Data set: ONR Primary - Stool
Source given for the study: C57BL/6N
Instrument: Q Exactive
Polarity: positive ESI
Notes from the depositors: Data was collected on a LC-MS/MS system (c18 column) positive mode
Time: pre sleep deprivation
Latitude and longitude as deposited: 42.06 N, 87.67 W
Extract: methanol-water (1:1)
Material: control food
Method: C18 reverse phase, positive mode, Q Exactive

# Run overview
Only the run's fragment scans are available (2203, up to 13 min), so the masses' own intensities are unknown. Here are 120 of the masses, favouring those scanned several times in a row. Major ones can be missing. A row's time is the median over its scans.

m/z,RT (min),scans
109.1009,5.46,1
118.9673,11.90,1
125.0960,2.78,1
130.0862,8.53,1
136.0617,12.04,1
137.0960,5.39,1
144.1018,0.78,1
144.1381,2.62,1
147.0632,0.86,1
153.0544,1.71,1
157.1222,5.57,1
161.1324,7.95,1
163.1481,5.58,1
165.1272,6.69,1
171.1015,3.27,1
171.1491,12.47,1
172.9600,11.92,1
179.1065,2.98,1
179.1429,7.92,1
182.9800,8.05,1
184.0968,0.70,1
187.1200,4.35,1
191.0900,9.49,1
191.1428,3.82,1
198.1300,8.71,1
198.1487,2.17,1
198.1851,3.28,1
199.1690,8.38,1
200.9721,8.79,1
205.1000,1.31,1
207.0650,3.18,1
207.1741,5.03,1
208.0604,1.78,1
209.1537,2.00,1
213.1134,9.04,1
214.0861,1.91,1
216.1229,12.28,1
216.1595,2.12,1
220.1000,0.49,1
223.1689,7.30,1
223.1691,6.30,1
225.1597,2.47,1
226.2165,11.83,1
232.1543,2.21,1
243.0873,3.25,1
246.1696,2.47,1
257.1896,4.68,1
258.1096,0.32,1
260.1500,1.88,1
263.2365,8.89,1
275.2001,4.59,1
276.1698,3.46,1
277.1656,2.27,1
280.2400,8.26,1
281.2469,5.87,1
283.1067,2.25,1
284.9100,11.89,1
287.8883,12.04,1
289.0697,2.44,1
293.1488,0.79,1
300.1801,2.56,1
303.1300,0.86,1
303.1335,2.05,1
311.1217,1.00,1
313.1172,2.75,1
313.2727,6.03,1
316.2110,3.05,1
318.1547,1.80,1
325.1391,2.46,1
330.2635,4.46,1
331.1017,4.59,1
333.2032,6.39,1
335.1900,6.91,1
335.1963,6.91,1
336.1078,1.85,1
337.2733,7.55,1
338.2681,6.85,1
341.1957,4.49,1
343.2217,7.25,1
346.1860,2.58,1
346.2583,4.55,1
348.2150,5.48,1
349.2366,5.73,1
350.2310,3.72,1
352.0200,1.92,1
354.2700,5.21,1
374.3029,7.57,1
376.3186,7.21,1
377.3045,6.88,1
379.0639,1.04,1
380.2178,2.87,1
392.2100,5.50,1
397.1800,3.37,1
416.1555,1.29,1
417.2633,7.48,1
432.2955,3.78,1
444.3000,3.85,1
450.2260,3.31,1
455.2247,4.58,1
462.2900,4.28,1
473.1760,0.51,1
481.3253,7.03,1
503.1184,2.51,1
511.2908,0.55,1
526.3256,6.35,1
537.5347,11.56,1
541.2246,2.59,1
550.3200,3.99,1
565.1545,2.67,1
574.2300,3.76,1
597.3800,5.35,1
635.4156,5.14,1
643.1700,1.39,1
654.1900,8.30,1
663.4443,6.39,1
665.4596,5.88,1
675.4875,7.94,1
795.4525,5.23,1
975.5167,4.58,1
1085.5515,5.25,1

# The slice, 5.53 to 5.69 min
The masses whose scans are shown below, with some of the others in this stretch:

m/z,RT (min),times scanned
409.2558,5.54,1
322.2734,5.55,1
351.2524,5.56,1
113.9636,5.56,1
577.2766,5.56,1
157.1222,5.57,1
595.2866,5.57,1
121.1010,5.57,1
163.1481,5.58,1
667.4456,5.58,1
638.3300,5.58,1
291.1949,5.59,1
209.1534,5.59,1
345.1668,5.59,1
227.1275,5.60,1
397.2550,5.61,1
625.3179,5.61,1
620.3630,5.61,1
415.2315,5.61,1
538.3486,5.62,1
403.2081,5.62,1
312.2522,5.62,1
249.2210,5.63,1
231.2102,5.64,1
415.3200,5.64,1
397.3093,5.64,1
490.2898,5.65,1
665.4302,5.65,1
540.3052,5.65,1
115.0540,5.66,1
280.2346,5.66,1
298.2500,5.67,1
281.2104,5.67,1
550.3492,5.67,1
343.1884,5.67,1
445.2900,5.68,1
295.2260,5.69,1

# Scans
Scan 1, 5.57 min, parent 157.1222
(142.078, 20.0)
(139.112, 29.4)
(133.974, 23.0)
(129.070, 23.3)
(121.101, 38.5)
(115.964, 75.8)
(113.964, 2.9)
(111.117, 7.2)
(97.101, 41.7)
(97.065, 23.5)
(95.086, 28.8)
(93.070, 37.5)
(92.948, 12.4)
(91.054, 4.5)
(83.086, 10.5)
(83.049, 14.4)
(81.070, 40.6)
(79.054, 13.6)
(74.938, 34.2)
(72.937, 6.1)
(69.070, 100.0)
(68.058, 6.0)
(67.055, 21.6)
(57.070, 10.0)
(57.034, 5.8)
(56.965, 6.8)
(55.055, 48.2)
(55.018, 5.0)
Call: Composition C9H17O2+; not identified further. Confidence 1.00. Likely class: Lactones.
Fragment ions: m/z 139.112 C9H15O+ (loss of H2O); m/z 121.101 C9H13+ (loss of 2 H2O); m/z 111.117 C8H15+ (loss of CH2O2); m/z 97.101 C7H13+ (loss of C2H4O2); m/z 97.065 C6H9O+ (loss of C3H8O); m/z 95.086 C7H11+ (loss of C2H6O2); m/z 93.070 C7H9+; m/z 91.054 C7H7+; m/z 83.086 C6H11+ (loss of C3H6O2); m/z 83.049 C5H7O+ (loss of C4H10O); m/z 81.070 C6H9+ (loss of C3H8O2); m/z 79.054 C6H7+; m/z 69.070 C5H9+ (loss of C4H8O2); m/z 67.055 C5H7+ (loss of C4H10O2); m/z 57.070 C4H9+ (loss of C5H8O2); m/z 57.034 C3H5O+ (loss of C6H12O); m/z 55.055 C4H7+ (loss of C5H10O2); m/z 55.018 C3H3O+ (loss of C6H14O)
Ranked candidates for C9H16O2 [M+H]+: Delta-nonalactone, CCCCC1CCCC(=O)O1 0.35; -Nonanolactone, CCCCCC1CCC(=O)O1 0.09; 3-Methyl-4-octanolide, CCCCC1OC(=O)CC1C 0.08; 4-hexyloxetan-2-one, CCCCCCC1CC(=O)O1 0.04; other 0.44

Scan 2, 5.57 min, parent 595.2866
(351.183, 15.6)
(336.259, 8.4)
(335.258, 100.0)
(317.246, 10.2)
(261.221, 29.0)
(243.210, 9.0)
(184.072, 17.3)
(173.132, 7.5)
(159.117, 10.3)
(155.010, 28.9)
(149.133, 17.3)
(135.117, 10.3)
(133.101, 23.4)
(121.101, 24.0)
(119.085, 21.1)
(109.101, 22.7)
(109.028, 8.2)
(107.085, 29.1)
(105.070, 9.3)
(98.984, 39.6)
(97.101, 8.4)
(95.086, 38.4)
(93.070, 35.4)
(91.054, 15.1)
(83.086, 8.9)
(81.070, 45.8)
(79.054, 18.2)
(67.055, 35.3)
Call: A weak lead: LPI 18:3, C27H47O12P, [M+H]+. Confidence 0.62.
Fragment ions: m/z 335.258 C21H35O3+; m/z 317.246 C21H33O2+; m/z 261.221 C18H29O+; m/z 243.210 C18H27+; m/z 173.132 C13H17+; m/z 159.117 C12H15+; m/z 155.010 C3H8O5P+; m/z 149.133 C11H17+; m/z 135.117 C10H15+; m/z 133.101 C10H13+; m/z 121.101 C9H13+; m/z 119.085 C9H11+; m/z 109.101 C8H13+; m/z 109.028 C6H5O2+; m/z 107.085 C8H11+; m/z 105.070 C8H9+; m/z 98.984 H4O4P+; m/z 97.101 C7H13+; m/z 95.086 C7H11+; m/z 93.070 C7H9+; m/z 91.054 C7H7+; m/z 83.086 C6H11+; m/z 81.070 C6H9+; m/z 79.054 C6H7+; m/z 67.055 C5H7+

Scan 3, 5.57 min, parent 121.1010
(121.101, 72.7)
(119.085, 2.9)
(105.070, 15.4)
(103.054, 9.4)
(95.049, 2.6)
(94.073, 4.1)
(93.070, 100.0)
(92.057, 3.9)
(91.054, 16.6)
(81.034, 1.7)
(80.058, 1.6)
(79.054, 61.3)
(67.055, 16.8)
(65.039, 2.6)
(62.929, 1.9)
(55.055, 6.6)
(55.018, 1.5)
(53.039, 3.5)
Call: Composition C9H13+; not identified further. Confidence 1.00.
Fragment ions: m/z 121.101 C9H13+ (precursor); m/z 105.070 C8H9+ (loss of CH4); m/z 93.070 C7H9+ (loss of C2H4); m/z 91.054 C7H7+ (loss of C2H6); m/z 79.054 C6H7+ (loss of C3H6); m/z 67.055 C5H7+ (loss of C4H6); m/z 55.055 C4H7+ (loss of C5H6)

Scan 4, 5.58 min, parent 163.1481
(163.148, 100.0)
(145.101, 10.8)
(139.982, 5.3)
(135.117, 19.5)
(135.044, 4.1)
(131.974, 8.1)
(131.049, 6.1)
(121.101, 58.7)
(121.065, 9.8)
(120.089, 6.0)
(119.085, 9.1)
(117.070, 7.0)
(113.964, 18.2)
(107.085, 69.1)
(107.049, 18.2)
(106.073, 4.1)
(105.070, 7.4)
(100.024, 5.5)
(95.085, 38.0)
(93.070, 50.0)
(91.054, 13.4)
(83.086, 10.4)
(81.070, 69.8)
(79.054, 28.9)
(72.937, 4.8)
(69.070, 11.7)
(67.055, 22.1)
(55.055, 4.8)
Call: Composition C12H19+; not identified further. Confidence 0.99.
Fragment ions: m/z 163.148 C12H19+ (precursor); m/z 135.117 C10H15+ (loss of C2H4); m/z 121.101 C9H13+ (loss of C3H6); m/z 119.085 C9H11+ (loss of C3H8); m/z 107.085 C8H11+ (loss of C4H8); m/z 105.070 C8H9+ (loss of C4H10); m/z 95.085 C7H11+ (loss of C5H8); m/z 93.070 C7H9+ (loss of C5H10); m/z 91.054 C7H7+ (loss of C5H12); m/z 83.086 C6H11+ (loss of C6H8); m/z 81.070 C6H9+ (loss of C6H10); m/z 79.054 C6H7+ (loss of C6H12); m/z 69.070 C5H9+ (loss of C7H10); m/z 67.055 C5H7+ (loss of C7H12); m/z 55.055 C4H7+ (loss of C8H12)

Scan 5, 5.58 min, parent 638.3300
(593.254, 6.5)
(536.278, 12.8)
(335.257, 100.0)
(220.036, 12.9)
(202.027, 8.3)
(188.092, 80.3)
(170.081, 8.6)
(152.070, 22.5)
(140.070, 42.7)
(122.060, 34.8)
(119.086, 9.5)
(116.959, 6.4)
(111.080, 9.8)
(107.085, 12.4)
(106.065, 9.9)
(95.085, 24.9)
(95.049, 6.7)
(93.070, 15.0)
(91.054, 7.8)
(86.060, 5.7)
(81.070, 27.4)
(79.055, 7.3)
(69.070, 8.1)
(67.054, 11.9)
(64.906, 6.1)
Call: [M+H]+ of C29H52NO12P; a weak lead is Hexosyl LPE 18:3, CCC=CCC=CCC=CCCCCCCCC(=O)OC(CO)COP(=O)(O)OCCNC1OC(CO)C(O)C(O)C1O or something close to it. Confidence 0.57. Likely class: Glycerophospholipids.
Fragment ions: m/z 536.278 C28H43NO7P+; m/z 335.257 C21H35O3+; m/z 220.036 C7H11NO5P+; m/z 202.027 C7H9NO4P+; m/z 188.092 C8H14NO4+; m/z 170.081 C8H12NO3+; m/z 152.070 C8H10NO2+; m/z 140.070 C7H10NO2+; m/z 122.060 C7H8NO+; m/z 119.086 C9H11+; m/z 111.080 C7H11O+; m/z 107.085 C8H11+; m/z 106.065 C7H8N+; m/z 95.085 C7H11+; m/z 95.049 C6H7O+; m/z 93.070 C7H9+; m/z 91.054 C7H7+; m/z 86.060 C4H8NO+; m/z 81.070 C6H9+; m/z 79.055 C6H7+; m/z 69.070 C5H9+; m/z 67.054 C5H7+

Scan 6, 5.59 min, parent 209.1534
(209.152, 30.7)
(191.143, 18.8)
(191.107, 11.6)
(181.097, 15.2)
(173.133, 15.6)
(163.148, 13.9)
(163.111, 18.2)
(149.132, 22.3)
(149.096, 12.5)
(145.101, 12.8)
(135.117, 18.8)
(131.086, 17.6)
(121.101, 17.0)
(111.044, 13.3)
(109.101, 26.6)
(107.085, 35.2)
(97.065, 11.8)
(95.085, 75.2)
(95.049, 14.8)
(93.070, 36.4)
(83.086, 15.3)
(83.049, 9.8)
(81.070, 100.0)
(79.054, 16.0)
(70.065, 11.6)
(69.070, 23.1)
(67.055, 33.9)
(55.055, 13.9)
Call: The ion is best explained as C13H21O2+.
Fragment ions: m/z 209.152 C13H21O2+ (precursor); m/z 191.143 C13H19O+ (loss of H2O); m/z 173.133 C13H17+ (loss of 2 H2O); m/z 163.148 C12H19+ (loss of CH2O2); m/z 163.111 C11H15O+ (loss of C2H6O); m/z 149.132 C11H17+ (loss of C2H4O2); m/z 149.096 C10H13O+ (loss of C3H8O); m/z 145.101 C11H13+; m/z 135.117 C10H15+ (loss of C3H6O2); m/z 131.086 C10H11+; m/z 121.101 C9H13+ (loss of C4H8O2); m/z 111.044 C6H7O2+ (loss of C7H14); m/z 109.101 C8H13+ (loss of C5H8O2); m/z 107.085 C8H11+ (loss of C5H10O2); m/z 97.065 C6H9O+ (loss of C7H12O); m/z 95.085 C7H11+ (loss of C6H10O2); m/z 95.049 C6H7O+ (loss of C7H14O); m/z 93.070 C7H9+ (loss of C6H12O2); m/z 83.086 C6H11+ (loss of C7H10O2); m/z 83.049 C5H7O+ (loss of C8H14O); m/z 81.070 C6H9+ (loss of C7H12O2); m/z 79.054 C6H7+ (loss of C7H14O2); m/z 69.070 C5H9+ (loss of C8H12O2); m/z 67.055 C5H7+ (loss of C8H14O2); m/z 55.055 C4H7+ (loss of C9H14O2)

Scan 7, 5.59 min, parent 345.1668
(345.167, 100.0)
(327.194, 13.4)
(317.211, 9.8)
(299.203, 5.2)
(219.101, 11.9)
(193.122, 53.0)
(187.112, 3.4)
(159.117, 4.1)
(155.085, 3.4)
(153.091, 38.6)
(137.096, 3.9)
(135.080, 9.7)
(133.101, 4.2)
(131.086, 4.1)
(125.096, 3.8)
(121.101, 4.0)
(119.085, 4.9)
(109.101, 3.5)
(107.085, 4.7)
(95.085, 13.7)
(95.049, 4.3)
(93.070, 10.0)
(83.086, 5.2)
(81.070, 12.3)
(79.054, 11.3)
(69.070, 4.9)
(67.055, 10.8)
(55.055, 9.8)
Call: Ion formula probably C18H26NaO5+. A better scan would help confirm this. Confidence 0.68.
Fragment ions: m/z 345.167 C18H26NaO5+ (precursor); m/z 219.101 C13H15O3+ (loss of C5H11NaO2); m/z 193.122 C12H17O2+ (loss of C6H9NaO3); m/z 187.112 C13H15O+ (loss of C5H11NaO4); m/z 159.117 C12H15+ (loss of C6H11NaO5); m/z 155.085 C12H11+; m/z 153.091 C9H13O2+ (loss of C9H13NaO3); m/z 137.096 C9H13O+; m/z 135.080 C9H11O+; m/z 133.101 C10H13+; m/z 131.086 C10H11+; m/z 125.096 C8H13O+; m/z 121.101 C9H13+; m/z 119.085 C9H11+; m/z 109.101 C8H13+; m/z 107.085 C8H11+; m/z 95.085 C7H11+; m/z 95.049 C6H7O+; m/z 93.070 C7H9+; m/z 83.086 C6H11+; m/z 81.070 C6H9+; m/z 79.054 C6H7+; m/z 69.070 C5H9+; m/z 67.055 C5H7+; m/z 55.055 C4H7+

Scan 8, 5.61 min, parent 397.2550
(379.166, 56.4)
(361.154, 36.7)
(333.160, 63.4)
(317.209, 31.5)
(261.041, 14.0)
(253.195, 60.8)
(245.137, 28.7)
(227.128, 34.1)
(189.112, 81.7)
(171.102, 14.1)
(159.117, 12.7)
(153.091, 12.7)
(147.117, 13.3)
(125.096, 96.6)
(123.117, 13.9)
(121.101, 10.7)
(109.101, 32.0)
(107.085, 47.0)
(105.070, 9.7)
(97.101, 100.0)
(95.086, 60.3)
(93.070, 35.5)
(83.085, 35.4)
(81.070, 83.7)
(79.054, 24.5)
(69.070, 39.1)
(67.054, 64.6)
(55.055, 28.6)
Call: Fragments with one fitting formula: 171.102 C9H15O3+, 159.117 C12H15+, 153.091 C9H13O2+, 147.117 C11H15+, 125.096 C8H13O+, 123.117 C9H15+, 121.101 C9H13+, 109.101 C8H13+, 107.085 C8H11+, 105.070 C8H9+, 97.101 C7H13+, 95.086 C7H11+, 93.070 C7H9+, 83.085 C6H11+, 81.070 C6H9+, 79.054 C6H7+, 69.070 C5H9+, 67.054 C5H7+, 55.055 C4H7+.

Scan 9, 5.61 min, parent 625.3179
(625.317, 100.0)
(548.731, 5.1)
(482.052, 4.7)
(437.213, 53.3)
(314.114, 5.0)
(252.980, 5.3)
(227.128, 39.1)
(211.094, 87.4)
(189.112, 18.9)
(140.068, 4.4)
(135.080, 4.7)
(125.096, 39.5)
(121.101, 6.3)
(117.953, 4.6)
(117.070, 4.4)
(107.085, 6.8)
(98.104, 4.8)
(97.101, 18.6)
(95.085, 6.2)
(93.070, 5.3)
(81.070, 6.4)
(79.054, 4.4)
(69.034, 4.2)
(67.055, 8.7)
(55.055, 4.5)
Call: Ion formula probably C30H50NaO12+.
Fragment ions: m/z 625.317 C30H50NaO12+ (precursor); m/z 437.213 C21H34NaO8+ (loss of C9H16O4); m/z 227.128 C12H19O4+; m/z 211.094 C9H16NaO4+; m/z 189.112 C9H17O4+; m/z 135.080 C9H11O+; m/z 125.096 C8H13O+; m/z 121.101 C9H13+; m/z 117.070 C9H9+; m/z 107.085 C8H11+; m/z 97.101 C7H13+; m/z 95.085 C7H11+; m/z 93.070 C7H9+; m/z 81.070 C6H9+; m/z 79.054 C6H7+; m/z 69.034 C4H5O+; m/z 67.055 C5H7+; m/z 55.055 C4H7+

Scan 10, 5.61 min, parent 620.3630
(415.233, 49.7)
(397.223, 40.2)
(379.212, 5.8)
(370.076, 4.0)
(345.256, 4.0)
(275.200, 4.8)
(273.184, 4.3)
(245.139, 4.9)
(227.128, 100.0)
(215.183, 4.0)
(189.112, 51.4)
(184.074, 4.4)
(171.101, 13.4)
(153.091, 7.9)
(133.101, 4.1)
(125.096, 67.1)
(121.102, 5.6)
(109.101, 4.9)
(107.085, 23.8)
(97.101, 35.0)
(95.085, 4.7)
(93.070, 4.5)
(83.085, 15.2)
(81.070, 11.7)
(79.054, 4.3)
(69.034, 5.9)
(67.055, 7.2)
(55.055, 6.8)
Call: Ion formula probably C30H54NO12+.
Fragment ions: m/z 415.233 C21H35O8+; m/z 397.223 C21H33O7+; m/z 275.200 C18H27O2+; m/z 273.184 C18H25O2+; m/z 245.139 C12H21O5+; m/z 227.128 C12H19O4+; m/z 189.112 C9H17O4+; m/z 171.101 C9H15O3+; m/z 153.091 C9H13O2+; m/z 133.101 C10H13+; m/z 125.096 C8H13O+; m/z 121.102 C9H13+; m/z 109.101 C8H13+; m/z 107.085 C8H11+; m/z 97.101 C7H13+; m/z 95.085 C7H11+; m/z 93.070 C7H9+; m/z 83.085 C6H11+; m/z 81.070 C6H9+; m/z 79.054 C6H7+; m/z 69.034 C4H5O+; m/z 67.055 C5H7+; m/z 55.055 C4H7+

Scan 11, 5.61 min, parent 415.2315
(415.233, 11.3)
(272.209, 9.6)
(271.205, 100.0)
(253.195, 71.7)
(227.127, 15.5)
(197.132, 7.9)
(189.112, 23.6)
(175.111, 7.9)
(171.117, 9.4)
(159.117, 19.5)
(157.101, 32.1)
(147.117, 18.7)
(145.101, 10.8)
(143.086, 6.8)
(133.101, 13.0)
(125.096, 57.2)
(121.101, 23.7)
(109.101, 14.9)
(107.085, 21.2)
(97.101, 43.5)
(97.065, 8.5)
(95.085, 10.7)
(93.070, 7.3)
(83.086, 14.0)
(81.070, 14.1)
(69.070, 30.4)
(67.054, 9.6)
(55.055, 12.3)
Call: Composition C21H35O8+; not identified further. A better scan would help confirm this. Confidence 0.91.
Fragment ions: m/z 415.233 C21H35O8+ (precursor); m/z 271.205 C19H27O+; m/z 253.195 C19H25+; m/z 227.127 C12H19O4+ (loss of C9H16O4); m/z 197.132 C15H17+; m/z 189.112 C9H17O4+; m/z 175.111 C12H15O+; m/z 171.117 C13H15+; m/z 159.117 C12H15+; m/z 157.101 C12H13+; m/z 147.117 C11H15+; m/z 145.101 C11H13+; m/z 143.086 C11H11+; m/z 133.101 C10H13+; m/z 125.096 C8H13O+; m/z 121.101 C9H13+; m/z 109.101 C8H13+; m/z 107.085 C8H11+; m/z 97.101 C7H13+; m/z 97.065 C6H9O+; m/z 95.085 C7H11+; m/z 93.070 C7H9+; m/z 83.086 C6H11+; m/z 81.070 C6H9+; m/z 69.070 C5H9+; m/z 67.054 C5H7+; m/z 55.055 C4H7+

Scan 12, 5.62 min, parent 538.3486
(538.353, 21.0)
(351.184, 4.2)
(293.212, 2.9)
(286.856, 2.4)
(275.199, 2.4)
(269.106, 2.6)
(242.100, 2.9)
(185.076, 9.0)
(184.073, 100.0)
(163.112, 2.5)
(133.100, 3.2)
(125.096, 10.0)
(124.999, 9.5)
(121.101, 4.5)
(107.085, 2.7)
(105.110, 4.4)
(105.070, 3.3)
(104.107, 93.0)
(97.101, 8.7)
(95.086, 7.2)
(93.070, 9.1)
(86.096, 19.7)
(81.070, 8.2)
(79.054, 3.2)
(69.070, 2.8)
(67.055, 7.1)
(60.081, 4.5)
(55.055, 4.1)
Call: Probably LPC 18:1;O, C26H52NO8P, as [M+H]+. Confidence 0.87.
Fragment ions: m/z 538.353 C26H53NO8P+ (precursor); m/z 184.073 C5H15NO4P+; m/z 125.096 C8H13O+; m/z 124.999 C2H6O4P+; m/z 121.101 C9H13+; m/z 104.107 C5H14NO+; m/z 97.101 C7H13+; m/z 95.086 C7H11+; m/z 93.070 C7H9+; m/z 86.096 C5H12N+; m/z 81.070 C6H9+; m/z 67.055 C5H7+; m/z 60.081 C3H10N+; m/z 55.055 C4H7+

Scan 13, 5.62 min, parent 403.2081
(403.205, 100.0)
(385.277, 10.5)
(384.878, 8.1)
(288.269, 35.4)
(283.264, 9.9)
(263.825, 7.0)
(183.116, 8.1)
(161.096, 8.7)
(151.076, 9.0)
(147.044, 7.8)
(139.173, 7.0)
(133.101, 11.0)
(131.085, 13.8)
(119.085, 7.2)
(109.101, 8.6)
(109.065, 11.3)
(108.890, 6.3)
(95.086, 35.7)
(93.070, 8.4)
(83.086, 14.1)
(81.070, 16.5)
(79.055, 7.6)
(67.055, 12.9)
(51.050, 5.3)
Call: Fragments with one fitting formula: 133.101 C10H13+, 131.085 C10H11+, 119.085 C9H11+, 109.101 C8H13+, 109.065 C7H9O+, 95.086 C7H11+, 93.070 C7H9+, 83.086 C6H11+, 81.070 C6H9+, 79.055 C6H7+, 67.055 C5H7+.

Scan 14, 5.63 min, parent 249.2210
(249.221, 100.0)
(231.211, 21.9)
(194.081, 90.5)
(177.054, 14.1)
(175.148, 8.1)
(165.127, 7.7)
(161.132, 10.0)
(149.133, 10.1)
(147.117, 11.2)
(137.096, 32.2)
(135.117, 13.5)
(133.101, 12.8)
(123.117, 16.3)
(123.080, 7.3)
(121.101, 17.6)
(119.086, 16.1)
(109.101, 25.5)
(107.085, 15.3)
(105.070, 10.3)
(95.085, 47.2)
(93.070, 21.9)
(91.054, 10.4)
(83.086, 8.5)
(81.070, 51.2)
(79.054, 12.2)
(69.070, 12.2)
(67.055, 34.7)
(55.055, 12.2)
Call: Composition C17H29O+; not identified further. Confidence 1.00.
Fragment ions: m/z 249.221 C17H29O+ (precursor); m/z 231.211 C17H27+ (loss of H2O); m/z 175.148 C13H19+ (loss of C4H10O); m/z 165.127 C11H17O+ (loss of C6H12); m/z 161.132 C12H17+ (loss of C5H12O); m/z 149.133 C11H17+ (loss of C6H12O); m/z 147.117 C11H15+ (loss of C6H14O); m/z 137.096 C9H13O+ (loss of C8H16); m/z 135.117 C10H15+ (loss of C7H14O); m/z 133.101 C10H13+ (loss of C7H16O); m/z 123.117 C9H15+ (loss of C8H14O); m/z 123.080 C8H11O+ (loss of C9H18); m/z 121.101 C9H13+ (loss of C8H16O); m/z 119.086 C9H11+ (loss of C8H18O); m/z 109.101 C8H13+ (loss of C9H16O); m/z 107.085 C8H11+ (loss of C9H18O); m/z 105.070 C8H9+ (loss of C9H20O); m/z 95.085 C7H11+ (loss of C10H18O); m/z 93.070 C7H9+ (loss of C10H20O); m/z 91.054 C7H7+ (loss of C10H22O); m/z 83.086 C6H11+ (loss of C11H18O); m/z 81.070 C6H9+ (loss of C11H20O); m/z 79.054 C6H7+ (loss of C11H22O); m/z 69.070 C5H9+ (loss of C12H20O); m/z 67.055 C5H7+ (loss of C12H22O); m/z 55.055 C4H7+ (loss of C13H22O)

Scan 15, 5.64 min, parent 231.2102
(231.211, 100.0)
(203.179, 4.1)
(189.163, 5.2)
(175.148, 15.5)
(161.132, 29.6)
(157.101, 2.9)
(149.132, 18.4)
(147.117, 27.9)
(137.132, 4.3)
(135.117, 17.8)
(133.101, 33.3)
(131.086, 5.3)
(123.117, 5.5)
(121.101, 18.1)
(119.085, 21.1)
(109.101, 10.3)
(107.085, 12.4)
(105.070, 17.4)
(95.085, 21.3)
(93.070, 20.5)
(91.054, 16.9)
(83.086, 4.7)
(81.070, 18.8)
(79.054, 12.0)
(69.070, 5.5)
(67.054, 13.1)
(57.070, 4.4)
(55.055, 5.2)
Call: Composition C17H27+; not identified further. Confidence 1.00.
Fragment ions: m/z 231.211 C17H27+ (precursor); m/z 203.179 C15H23+ (loss of C2H4); m/z 189.163 C14H21+ (loss of C3H6); m/z 175.148 C13H19+ (loss of C4H8); m/z 161.132 C12H17+ (loss of C5H10); m/z 149.132 C11H17+ (loss of C6H10); m/z 147.117 C11H15+ (loss of C6H12); m/z 137.132 C10H17+ (loss of C7H10); m/z 135.117 C10H15+ (loss of C7H12); m/z 133.101 C10H13+ (loss of C7H14); m/z 131.086 C10H11+ (loss of C7H16); m/z 123.117 C9H15+ (loss of C8H12); m/z 121.101 C9H13+ (loss of C8H14); m/z 119.085 C9H11+ (loss of C8H16); m/z 109.101 C8H13+ (loss of C9H14); m/z 107.085 C8H11+ (loss of C9H16); m/z 105.070 C8H9+ (loss of C9H18); m/z 95.085 C7H11+ (loss of C10H16); m/z 93.070 C7H9+ (loss of C10H18); m/z 91.054 C7H7+ (loss of C10H20); m/z 83.086 C6H11+ (loss of C11H16); m/z 81.070 C6H9+ (loss of C11H18); m/z 79.054 C6H7+ (loss of C11H20); m/z 69.070 C5H9+ (loss of C12H18); m/z 67.054 C5H7+ (loss of C12H20); m/z 57.070 C4H9+ (loss of C13H18); m/z 55.055 C4H7+ (loss of C13H20)

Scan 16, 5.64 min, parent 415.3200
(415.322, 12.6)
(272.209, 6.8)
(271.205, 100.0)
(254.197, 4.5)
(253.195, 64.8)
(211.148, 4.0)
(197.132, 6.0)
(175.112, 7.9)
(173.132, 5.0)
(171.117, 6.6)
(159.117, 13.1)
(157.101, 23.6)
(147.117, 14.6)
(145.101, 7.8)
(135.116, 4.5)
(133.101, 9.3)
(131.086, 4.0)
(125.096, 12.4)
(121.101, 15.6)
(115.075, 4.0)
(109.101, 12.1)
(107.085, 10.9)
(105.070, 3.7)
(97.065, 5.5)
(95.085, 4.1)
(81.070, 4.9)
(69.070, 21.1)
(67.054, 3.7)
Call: C27H42O3, seen as [M+H]+. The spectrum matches diosgenin, C12CC=C3CC(O)CCC3(C)C1CCC1(C)C2CC2OC3(CCC(C)CO3)C(C)C21 (MSI level 2).
Fragment ions: m/z 415.322 C27H43O3+ (precursor); m/z 271.205 C19H27O+ (loss of C8H16O2); m/z 253.195 C19H25+ (loss of C8H18O3); m/z 211.148 C16H19+; m/z 197.132 C15H17+; m/z 175.112 C12H15O+; m/z 173.132 C13H17+; m/z 171.117 C13H15+; m/z 159.117 C12H15+; m/z 157.101 C12H13+; m/z 147.117 C11H15+; m/z 145.101 C11H13+; m/z 135.116 C10H15+; m/z 133.101 C10H13+; m/z 131.086 C10H11+; m/z 121.101 C9H13+; m/z 109.101 C8H13+; m/z 107.085 C8H11+; m/z 105.070 C8H9+; m/z 95.085 C7H11+; m/z 81.070 C6H9+

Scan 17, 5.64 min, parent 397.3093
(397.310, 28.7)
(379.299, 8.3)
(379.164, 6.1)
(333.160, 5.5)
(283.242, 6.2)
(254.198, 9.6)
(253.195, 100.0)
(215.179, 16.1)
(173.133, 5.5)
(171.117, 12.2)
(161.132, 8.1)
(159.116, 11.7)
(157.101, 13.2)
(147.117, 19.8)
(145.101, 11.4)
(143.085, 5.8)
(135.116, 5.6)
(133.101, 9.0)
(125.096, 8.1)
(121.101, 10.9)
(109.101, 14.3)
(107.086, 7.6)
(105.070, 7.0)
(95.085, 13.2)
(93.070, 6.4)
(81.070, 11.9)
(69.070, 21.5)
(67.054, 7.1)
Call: Composition C27H41O2+; not identified further. Confidence 1.00.
Fragment ions: m/z 397.310 C27H41O2+ (precursor); m/z 379.299 C27H39O+ (loss of H2O); m/z 283.242 C21H31+ (loss of C6H10O2); m/z 253.195 C19H25+ (loss of C8H16O2); m/z 215.179 C16H23+ (loss of C11H18O2); m/z 173.133 C13H17+; m/z 171.117 C13H15+; m/z 161.132 C12H17+; m/z 159.116 C12H15+; m/z 157.101 C12H13+; m/z 147.117 C11H15+; m/z 145.101 C11H13+; m/z 143.085 C11H11+; m/z 135.116 C10H15+; m/z 133.101 C10H13+; m/z 125.096 C8H13O+; m/z 121.101 C9H13+; m/z 109.101 C8H13+; m/z 107.086 C8H11+; m/z 105.070 C8H9+; m/z 95.085 C7H11+; m/z 93.070 C7H9+; m/z 81.070 C6H9+; m/z 69.070 C5H9+; m/z 67.054 C5H7+

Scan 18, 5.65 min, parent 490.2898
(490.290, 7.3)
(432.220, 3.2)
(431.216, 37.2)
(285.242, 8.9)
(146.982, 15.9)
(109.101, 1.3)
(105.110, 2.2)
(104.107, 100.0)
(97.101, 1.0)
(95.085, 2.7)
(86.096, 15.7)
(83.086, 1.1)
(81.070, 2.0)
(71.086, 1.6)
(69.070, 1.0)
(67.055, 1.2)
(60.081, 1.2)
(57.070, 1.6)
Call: [M+Na]+ of LPC 14:0, C22H46NO7P; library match, given at the level the spectrum supports. Branching and the place of the chain on the backbone are not determined.
Fragment ions: m/z 490.290 C22H46NNaO7P+ (precursor); m/z 431.216 C19H37NaO7P+ (loss of C3H9N); m/z 285.242 C17H33O3+; m/z 146.982 C2H5NaO4P+; m/z 104.107 C5H14NO+; m/z 86.096 C5H12N+

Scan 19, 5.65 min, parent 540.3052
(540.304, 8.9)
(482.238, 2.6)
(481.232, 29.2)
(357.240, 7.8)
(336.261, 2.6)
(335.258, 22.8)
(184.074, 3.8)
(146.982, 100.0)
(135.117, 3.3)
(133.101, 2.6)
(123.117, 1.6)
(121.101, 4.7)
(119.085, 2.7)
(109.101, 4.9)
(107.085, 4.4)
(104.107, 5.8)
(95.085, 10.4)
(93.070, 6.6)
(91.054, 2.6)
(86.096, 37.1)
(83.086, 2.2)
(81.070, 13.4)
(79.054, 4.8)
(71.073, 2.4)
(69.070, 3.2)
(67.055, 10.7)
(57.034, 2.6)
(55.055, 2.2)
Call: A weak lead: LPC 18:3, C26H48NO7P, [M+Na]+. Confidence 0.64.
Fragment ions: m/z 540.304 C26H48NNaO7P+ (precursor); m/z 481.232 C23H39NaO7P+ (loss of C3H9N); m/z 335.258 C21H35O3+; m/z 146.982 C2H5NaO4P+; m/z 121.101 C9H13+; m/z 109.101 C8H13+; m/z 107.085 C8H11+; m/z 104.107 C5H14NO+; m/z 95.085 C7H11+; m/z 93.070 C7H9+; m/z 86.096 C5H12N+; m/z 81.070 C6H9+; m/z 79.054 C6H7+; m/z 67.055 C5H7+

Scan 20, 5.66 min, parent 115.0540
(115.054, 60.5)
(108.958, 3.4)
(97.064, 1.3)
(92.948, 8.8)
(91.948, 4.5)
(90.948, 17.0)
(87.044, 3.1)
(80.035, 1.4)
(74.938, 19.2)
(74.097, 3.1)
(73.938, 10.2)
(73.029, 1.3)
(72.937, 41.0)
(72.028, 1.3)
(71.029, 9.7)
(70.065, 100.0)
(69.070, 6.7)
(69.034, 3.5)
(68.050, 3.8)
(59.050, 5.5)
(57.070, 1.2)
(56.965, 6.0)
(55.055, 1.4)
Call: Unassigned.

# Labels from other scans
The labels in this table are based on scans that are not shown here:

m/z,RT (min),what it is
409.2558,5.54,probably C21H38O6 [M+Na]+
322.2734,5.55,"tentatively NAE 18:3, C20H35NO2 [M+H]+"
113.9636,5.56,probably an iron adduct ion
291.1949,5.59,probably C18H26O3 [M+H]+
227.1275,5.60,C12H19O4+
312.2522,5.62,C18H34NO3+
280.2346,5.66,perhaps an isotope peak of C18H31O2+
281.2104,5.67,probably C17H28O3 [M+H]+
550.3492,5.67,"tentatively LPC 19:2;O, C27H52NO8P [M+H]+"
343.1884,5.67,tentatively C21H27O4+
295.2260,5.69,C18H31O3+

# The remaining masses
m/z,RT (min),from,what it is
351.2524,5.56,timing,probably [M+H-2H2O]+ of the molecule that gives 409.2558 (C21H38O6)
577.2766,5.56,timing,probably [M+H-H2O]+ of the molecule that gives 595.2866 (tentatively LPI 18:3)
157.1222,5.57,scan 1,C9H17O2+
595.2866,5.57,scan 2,"tentatively LPI 18:3, C27H47O12P [M+H]+"
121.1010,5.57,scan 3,C9H13+
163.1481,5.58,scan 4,C12H19+
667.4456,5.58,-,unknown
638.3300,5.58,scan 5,"tentatively Hexosyl LPE 18:3 or an isomer, C29H52NO12P [M+H]+"
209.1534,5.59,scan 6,C13H21O2+
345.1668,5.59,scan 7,tentatively C18H26NaO5+
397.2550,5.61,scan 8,unknown
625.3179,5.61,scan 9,tentatively C30H50NaO12+
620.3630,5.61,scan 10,tentatively C30H54NO12+
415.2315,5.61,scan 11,probably C21H35O8+
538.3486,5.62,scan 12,"likely LPC 18:1;O, C26H52NO8P [M+H]+"
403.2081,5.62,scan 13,unknown
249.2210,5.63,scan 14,C17H29O+
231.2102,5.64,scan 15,C17H27+
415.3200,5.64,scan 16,"putatively diosgenin, C27H42O3 [M+H]+"
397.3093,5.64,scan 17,C27H41O2+
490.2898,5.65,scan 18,"putatively LPC 14:0, C22H46NO7P [M+Na]+"
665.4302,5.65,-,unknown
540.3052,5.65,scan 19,"tentatively LPC 18:3, C26H48NO7P [M+Na]+"
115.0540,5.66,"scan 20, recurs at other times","unknown (perhaps background, or a peak's tail)"
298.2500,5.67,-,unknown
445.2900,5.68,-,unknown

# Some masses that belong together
- At 5.54 min, 2 masses probably come from one molecule, C21H38O6: 409.2558 [M+Na]+ and 351.2524 [M+H-2H2O]+.
- At 5.57 min, 2 masses probably come from one molecule, tentatively LPI 18:3 (C27H47O12P): 595.2866 [M+H]+ and 577.2766 [M+H-H2O]+.